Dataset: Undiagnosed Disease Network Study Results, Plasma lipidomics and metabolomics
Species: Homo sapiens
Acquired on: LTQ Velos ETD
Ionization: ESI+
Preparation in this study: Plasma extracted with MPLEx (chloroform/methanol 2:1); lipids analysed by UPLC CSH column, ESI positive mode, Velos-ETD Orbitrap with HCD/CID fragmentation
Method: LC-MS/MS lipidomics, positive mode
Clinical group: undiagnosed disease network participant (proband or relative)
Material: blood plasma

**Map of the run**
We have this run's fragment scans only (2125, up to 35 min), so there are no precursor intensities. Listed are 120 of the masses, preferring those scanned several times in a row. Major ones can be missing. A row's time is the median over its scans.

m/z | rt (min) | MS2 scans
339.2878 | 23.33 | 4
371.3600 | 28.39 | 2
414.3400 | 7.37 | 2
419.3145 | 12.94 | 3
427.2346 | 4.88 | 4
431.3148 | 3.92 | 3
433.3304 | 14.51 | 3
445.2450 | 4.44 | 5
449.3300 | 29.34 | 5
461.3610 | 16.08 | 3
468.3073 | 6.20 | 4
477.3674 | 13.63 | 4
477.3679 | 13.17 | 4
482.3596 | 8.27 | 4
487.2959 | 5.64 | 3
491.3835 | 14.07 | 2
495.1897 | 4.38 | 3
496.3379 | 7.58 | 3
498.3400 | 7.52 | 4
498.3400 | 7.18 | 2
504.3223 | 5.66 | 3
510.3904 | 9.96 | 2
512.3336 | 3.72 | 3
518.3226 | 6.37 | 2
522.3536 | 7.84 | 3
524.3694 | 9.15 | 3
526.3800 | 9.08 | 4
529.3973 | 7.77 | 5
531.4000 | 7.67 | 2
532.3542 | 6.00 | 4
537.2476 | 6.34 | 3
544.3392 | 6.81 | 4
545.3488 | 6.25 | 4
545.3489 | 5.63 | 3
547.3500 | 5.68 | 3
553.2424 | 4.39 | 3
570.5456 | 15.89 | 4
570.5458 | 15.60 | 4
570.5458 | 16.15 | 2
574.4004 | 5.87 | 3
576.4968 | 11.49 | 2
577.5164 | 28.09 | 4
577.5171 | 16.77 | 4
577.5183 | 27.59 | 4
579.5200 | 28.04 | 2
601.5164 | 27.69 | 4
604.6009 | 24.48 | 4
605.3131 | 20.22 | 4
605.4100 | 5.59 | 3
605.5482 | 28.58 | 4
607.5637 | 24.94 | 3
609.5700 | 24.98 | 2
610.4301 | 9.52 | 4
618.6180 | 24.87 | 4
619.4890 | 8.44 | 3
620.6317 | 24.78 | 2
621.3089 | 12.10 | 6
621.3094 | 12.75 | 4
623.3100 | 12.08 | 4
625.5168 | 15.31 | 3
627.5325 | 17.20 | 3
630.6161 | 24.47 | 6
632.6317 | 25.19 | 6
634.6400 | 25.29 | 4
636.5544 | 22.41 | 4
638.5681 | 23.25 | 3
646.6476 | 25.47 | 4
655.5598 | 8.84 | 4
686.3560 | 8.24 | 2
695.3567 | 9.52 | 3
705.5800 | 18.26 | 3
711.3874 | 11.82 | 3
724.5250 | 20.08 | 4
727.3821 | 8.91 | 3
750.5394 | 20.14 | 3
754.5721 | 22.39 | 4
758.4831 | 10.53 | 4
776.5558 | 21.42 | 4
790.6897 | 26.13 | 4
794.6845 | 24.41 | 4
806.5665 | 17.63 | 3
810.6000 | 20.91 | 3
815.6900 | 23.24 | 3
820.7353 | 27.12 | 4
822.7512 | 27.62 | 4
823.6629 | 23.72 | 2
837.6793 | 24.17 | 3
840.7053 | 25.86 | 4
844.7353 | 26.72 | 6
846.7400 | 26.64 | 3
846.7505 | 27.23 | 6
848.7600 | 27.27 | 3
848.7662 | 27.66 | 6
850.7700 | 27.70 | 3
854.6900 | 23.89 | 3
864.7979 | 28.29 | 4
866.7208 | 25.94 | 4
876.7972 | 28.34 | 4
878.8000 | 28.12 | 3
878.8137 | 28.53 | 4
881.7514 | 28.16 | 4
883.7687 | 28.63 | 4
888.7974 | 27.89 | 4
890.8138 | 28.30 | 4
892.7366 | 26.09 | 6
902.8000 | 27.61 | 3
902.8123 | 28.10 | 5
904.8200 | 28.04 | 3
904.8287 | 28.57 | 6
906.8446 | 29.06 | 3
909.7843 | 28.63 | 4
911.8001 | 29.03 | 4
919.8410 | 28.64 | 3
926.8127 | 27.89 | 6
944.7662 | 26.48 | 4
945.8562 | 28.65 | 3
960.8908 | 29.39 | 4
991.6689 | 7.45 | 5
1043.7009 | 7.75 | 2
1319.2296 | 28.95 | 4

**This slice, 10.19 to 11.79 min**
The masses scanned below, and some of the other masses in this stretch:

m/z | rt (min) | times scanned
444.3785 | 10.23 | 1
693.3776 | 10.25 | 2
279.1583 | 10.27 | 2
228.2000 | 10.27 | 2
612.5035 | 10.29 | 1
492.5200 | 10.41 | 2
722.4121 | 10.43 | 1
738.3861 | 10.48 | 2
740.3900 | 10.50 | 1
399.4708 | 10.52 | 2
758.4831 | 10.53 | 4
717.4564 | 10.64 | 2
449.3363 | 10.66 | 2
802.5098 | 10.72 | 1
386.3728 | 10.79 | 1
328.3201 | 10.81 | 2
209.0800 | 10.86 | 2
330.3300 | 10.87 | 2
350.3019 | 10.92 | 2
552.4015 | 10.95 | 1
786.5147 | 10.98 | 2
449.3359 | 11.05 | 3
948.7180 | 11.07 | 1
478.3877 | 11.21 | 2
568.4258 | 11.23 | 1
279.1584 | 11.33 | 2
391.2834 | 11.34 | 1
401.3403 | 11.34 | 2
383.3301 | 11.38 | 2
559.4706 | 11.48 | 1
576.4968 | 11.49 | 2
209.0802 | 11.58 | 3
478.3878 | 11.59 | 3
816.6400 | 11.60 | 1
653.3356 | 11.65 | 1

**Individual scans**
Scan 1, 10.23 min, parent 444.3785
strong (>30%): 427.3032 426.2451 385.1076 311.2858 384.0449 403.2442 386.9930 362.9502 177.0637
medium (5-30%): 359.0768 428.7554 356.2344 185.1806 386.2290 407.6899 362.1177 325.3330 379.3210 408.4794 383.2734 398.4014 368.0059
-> Reads as siloxane background ion. This scan alone may not settle the call.

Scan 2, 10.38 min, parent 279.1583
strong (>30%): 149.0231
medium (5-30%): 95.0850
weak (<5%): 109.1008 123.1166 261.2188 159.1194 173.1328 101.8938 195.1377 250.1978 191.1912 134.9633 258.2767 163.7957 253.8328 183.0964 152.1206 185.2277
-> Tentatively Dibutyl phthalate, CCCCOC(=O)c1ccccc1C(=O)OCCCC or a related isomer (C16H22O4, [M+H]+). Likely class: Benzene and substituted derivatives.
Peak formulas, by exact mass: 95.0850: C7H11+; 109.1008: C8H13+; 123.1166: C9H15+; 149.0231: C8H5O3+

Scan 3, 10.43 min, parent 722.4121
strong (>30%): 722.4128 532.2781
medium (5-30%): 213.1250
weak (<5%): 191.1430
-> [M+Na]+ of C42H57N3O6; best candidate, uncertain: Antioxidant TH-1790, Cc1cc(C(C)(C)C)c(O)c(C)c1Cn1c(=O)n(Cc2c(C)cc(C(C)(C)C)c(O)c2C)c(=O)n(Cc2c(C)cc(C(C)(C)C)c(O)c2C)c1=O. Likely class: Benzene and substituted derivatives.
Peak formulas, by exact mass: 191.1430: C13H19O+; 213.1250: C13H18NaO+; 722.4128: C42H57N3NaO6+ (precursor)
Ranked candidates for C42H57N3O6 [M+Na]+: Antioxidant TH-1790, Cc1cc(C(C)(C)C)c(O)c(C)c1Cn1c(=O)n(Cc2c(C)cc(C(C)(C)C)c(O)c2C)c(=O)n(Cc2c(C)cc(C(C)(C)C)c(O)c2C)c1=O 0.57; CCc1cc(Cn2c(=O)n(Cc3cc(CC)c(O)c(C(C)(C)C)c3)c(=O)n(Cc3cc(CC)c(O)c(C(C)(C)C)c3)c2=O)cc(C(C)(C)C)c1O 0.04; CC(C)c1cc(Cn2c(=O)n(Cc3cc(C(C)C)c(O)c(C(C)C)c3)c(=O)n(Cc3cc(C(C)C)c(O)c(C(C)C)c3)c2=O)cc(C(C)C)c1O 0.04; none of these 0.35

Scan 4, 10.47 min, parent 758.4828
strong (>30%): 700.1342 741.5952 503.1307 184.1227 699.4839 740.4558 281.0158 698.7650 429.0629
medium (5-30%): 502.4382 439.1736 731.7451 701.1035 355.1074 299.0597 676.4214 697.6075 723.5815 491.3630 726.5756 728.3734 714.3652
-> Ion formula probably C44H64N5O6+. This ion alone may not settle the call.

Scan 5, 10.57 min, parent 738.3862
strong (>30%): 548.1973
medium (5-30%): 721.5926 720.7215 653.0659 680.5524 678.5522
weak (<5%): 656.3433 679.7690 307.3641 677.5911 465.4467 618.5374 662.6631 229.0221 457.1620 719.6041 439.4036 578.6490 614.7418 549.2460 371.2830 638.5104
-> Comes out with scan 3, and the two masses fit one molecule, C42H57N3O6, as [M+Na]+ there and [M+K]+ here. That would make the ion C42H57KN3O6+.

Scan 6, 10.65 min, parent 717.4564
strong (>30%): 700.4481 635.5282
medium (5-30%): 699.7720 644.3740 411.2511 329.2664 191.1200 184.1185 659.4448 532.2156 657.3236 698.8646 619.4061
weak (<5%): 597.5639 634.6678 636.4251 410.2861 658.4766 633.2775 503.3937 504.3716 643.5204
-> Ion formula probably C42H61N4O6+. This scan alone may not settle the call. Some main peaks are unassigned, so the spectrum may be mixed.

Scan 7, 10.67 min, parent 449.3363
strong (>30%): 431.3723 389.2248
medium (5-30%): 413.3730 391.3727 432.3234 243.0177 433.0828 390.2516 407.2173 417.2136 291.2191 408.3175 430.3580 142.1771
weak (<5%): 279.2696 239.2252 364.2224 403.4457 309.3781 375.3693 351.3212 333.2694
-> Ion formula probably C26H45N2O4+. This scan alone may not settle the call. Some main peaks are unassigned, so the spectrum may be mixed.

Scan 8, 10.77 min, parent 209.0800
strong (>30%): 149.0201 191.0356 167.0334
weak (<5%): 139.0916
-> Ion formula probably C11H13O4+. This scan alone may not settle the call. Some main peaks are unassigned, so the spectrum may be mixed.

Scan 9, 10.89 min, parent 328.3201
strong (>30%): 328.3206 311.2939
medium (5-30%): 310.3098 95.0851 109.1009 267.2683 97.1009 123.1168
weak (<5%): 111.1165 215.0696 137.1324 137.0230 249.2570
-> Likely NAE 18:0, CCCCCCCCCCCCCCCCCC(=O)NCCO or a close isomer (C20H41NO2, [M+H]+). Likely class: Organonitrogen compounds.
Peak formulas, by exact mass: 95.0851: C7H11+; 97.1009: C7H13+; 109.1009: C8H13+; 111.1165: C8H15+; 123.1168: C9H15+; 267.2683: C18H35O+ (C2H7NO lost); 310.3098: C20H40NO+ (H2O lost); 311.2939: C20H39O2+ (NH3 lost); 328.3206: C20H42NO2+ (precursor)

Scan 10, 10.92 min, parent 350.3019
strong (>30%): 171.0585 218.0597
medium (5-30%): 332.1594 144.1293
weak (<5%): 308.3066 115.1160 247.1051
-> Composition C20H41NNaO2+; not identified further. This ion alone may not settle the call.

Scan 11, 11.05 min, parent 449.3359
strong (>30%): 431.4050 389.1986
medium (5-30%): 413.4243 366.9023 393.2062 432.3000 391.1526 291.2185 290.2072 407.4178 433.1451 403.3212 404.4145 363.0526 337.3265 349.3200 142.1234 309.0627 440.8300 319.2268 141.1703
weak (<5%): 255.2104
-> Ion formula probably C26H45N2O4+. This scan alone may not settle the call. Some main peaks are unassigned, so the spectrum may be mixed.

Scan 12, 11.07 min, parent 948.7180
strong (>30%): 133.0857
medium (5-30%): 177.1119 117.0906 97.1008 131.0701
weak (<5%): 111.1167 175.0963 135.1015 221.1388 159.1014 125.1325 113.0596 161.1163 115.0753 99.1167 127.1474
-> Tentatively CCCCCCCCCCCCCCCCCCOCCOCCOCCOCCOCCOCCOCCOCCOCCOCCOCCOCCOCCOCCOCCO or a related isomer (C48H98O16, [M+NH4]+). Likely class: Organooxygen compounds.
Peak formulas, by exact mass: 97.1008: C7H13+; 111.1167: C8H15+; 117.0906: C6H13O2+; 131.0701: C6H11O3+; 133.0857: C6H13O3+; 175.0963: C8H15O4+; 177.1119: C8H17O4+

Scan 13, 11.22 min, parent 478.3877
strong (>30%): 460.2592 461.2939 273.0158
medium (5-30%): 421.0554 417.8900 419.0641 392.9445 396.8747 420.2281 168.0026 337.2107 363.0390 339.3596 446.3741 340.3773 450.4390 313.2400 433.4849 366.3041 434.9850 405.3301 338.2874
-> Ion formula probably C29H52NO4+. This scan alone may not settle the call. Some main peaks are unassigned, so the spectrum may be mixed.

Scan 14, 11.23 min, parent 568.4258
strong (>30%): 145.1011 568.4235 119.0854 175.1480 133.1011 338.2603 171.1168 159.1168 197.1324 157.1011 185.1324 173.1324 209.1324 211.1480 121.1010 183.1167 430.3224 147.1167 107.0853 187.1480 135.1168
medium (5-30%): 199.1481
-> Tentative formulas, best first: C36H59NO2P+ 0.16. Low-mass fragments fit 173.1324 C13H17+, 171.1168 C13H15+, 159.1168 C12H15+, 157.1011 C12H13+, 147.1167 C11H15+, 145.1011 C11H13+, 135.1168 C10H15+, 133.1011 C10H13+, 121.1010 C9H13+, 119.0854 C9H11+, 107.0853 C8H11+.

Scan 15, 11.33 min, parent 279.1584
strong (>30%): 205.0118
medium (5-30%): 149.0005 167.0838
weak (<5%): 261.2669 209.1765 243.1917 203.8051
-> Composition C16H23O4+; not identified further. This scan alone may not settle the call. Some main peaks are unassigned, so the spectrum may be mixed.

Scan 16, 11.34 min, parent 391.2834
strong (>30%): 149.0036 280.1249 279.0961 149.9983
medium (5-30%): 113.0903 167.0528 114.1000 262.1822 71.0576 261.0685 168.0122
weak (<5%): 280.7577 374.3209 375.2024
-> Ion formula probably C24H39O4+. This scan alone may not settle the call. Some main peaks are unassigned, so the spectrum may be mixed.

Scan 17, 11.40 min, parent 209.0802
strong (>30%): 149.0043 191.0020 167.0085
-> Ion formula probably C11H13O4+. Some main peaks are unassigned, so the spectrum may be mixed.

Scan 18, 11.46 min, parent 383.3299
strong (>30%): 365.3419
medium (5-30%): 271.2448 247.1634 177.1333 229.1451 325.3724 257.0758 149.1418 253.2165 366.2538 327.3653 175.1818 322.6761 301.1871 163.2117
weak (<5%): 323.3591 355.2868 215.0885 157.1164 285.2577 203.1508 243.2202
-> Ion formula probably C27H43O+. This scan alone may not settle the call.

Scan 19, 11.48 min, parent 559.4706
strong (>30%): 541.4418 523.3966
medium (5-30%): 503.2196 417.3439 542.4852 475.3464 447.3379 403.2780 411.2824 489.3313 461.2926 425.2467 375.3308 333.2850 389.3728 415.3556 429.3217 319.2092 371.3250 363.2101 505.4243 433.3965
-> Ion formula probably C36H63O4+. This scan alone may not settle the call. Some main peaks are unassigned, so the spectrum may be mixed.

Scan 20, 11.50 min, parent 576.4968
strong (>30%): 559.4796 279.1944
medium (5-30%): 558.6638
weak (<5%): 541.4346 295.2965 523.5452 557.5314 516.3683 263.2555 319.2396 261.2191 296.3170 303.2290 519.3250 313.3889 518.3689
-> Ion formula probably C36H66NO4+. This scan alone may not settle the call. Some main peaks are unassigned, so the spectrum may be mixed.

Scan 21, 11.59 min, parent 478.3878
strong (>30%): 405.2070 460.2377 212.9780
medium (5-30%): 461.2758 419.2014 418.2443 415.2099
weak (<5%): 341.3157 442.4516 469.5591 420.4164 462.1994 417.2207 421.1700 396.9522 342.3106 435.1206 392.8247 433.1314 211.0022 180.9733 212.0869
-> Ion formula probably C29H52NO4+. This scan alone may not settle the call. Some main peaks are unassigned, so the spectrum may be mixed.

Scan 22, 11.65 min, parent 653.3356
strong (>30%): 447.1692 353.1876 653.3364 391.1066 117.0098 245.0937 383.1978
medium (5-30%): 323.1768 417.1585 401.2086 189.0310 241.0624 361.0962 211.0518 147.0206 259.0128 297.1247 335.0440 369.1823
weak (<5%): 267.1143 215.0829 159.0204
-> Ion formula probably C34H55O8P2+.
Peak formulas, by exact mass: 147.0206: C5H8O3P+; 189.0310: C7H10O4P+; 211.0518: C10H12O3P+; 215.0829: C10H16O3P+; 241.0624: C11H14O4P+; 245.0937: C11H18O4P+; 259.0128: C6H13O7P2+; 267.1143: C14H20O3P+; 297.1247: C15H22O4P+; 323.1768: C18H28O3P+; 335.0440: C12H17O7P2+; 353.1876: C19H30O4P+; 361.0962: C15H23O6P2+; 369.1823: C19H30O5P+; 383.1978: C20H32O5P+; 391.1066: C16H25O7P2+; 417.1585: C19H31O6P2+; 447.1692: C20H33O7P2+; 653.3364: C34H55O8P2+ (precursor)

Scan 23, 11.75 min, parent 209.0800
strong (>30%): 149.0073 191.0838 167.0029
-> Ion formula probably C11H13O4+. This scan alone may not settle the call. Some main peaks are unassigned, so the spectrum may be mixed.

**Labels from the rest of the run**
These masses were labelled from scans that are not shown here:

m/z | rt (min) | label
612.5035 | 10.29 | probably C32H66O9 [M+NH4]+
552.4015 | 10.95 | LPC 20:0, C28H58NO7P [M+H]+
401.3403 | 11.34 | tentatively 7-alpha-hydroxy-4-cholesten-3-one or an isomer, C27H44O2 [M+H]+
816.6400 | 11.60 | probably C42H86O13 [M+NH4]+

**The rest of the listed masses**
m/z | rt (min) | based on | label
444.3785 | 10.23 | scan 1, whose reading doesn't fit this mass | no label
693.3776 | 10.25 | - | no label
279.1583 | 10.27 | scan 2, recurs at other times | tentatively Dibutyl phthalate or an isomer, C16H22O4 [M+H]+, usually a lab contaminant (perhaps background, or a peak's tail)
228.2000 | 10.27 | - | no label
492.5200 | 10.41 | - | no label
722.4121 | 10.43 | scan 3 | tentatively Antioxidant TH-1790, C42H57N3O6 [M+Na]+, usually a lab contaminant
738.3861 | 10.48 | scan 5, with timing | probably [M+K]+ of the molecule that gives 722.4121 (tentatively Antioxidant TH-1790), usually a lab contaminant
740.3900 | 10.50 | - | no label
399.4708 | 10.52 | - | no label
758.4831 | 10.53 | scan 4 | tentatively C44H64N5O6+
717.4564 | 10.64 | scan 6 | tentatively C42H61N4O6+ (the spectrum may be mixed)
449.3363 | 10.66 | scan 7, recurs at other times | tentatively C26H45N2O4+ (the spectrum may be mixed) (perhaps background, or a peak's tail)
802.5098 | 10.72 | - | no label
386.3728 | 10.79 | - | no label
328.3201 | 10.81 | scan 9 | likely NAE 18:0 or an isomer, C20H41NO2 [M+H]+
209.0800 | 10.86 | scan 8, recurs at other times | tentatively C11H13O4+ (the spectrum may be mixed) (perhaps background, or a peak's tail)
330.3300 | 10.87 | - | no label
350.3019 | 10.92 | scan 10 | probably C20H41NNaO2+
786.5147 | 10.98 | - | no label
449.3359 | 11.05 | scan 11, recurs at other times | tentatively C26H45N2O4+ (the spectrum may be mixed) (perhaps background, or a peak's tail)
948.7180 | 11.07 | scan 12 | tentatively CCCCCCCCCCCCCCCCCCOCCOCCOCCOCCOCCOCCOCCOCCOCCOCCOCCOCCOCCOCCOCCO or an isomer, C48H98O16 [M+NH4]+, usually a lab contaminant
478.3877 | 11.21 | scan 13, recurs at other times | tentatively C29H52NO4+ (the spectrum may be mixed) (perhaps background, or a peak's tail)
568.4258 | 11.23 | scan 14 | no label
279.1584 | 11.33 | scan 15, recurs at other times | probably C16H23O4+ (the spectrum may be mixed) (perhaps background, or a peak's tail)
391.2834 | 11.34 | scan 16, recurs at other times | tentatively C24H39O4+ (the spectrum may be mixed) (perhaps background, or a peak's tail)
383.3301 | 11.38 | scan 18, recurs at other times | tentatively C27H43O+ (perhaps background, or a peak's tail)
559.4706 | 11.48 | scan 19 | tentatively C36H63O4+ (the spectrum may be mixed)
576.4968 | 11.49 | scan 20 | tentatively C36H66NO4+ (the spectrum may be mixed)
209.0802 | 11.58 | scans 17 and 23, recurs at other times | tentatively C11H13O4+ (the spectrum may be mixed) (perhaps background, or a peak's tail)
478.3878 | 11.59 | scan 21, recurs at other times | tentatively C29H52NO4+ (the spectrum may be mixed) (perhaps background, or a peak's tail)
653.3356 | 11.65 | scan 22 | tentatively C34H55O8P2+

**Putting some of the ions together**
- At 10.43 min, 2 masses probably come from one molecule, tentatively Antioxidant TH-1790 (C42H57N3O6), usually a lab contaminant: 722.4121 [M+Na]+ and 738.3861 [M+K]+.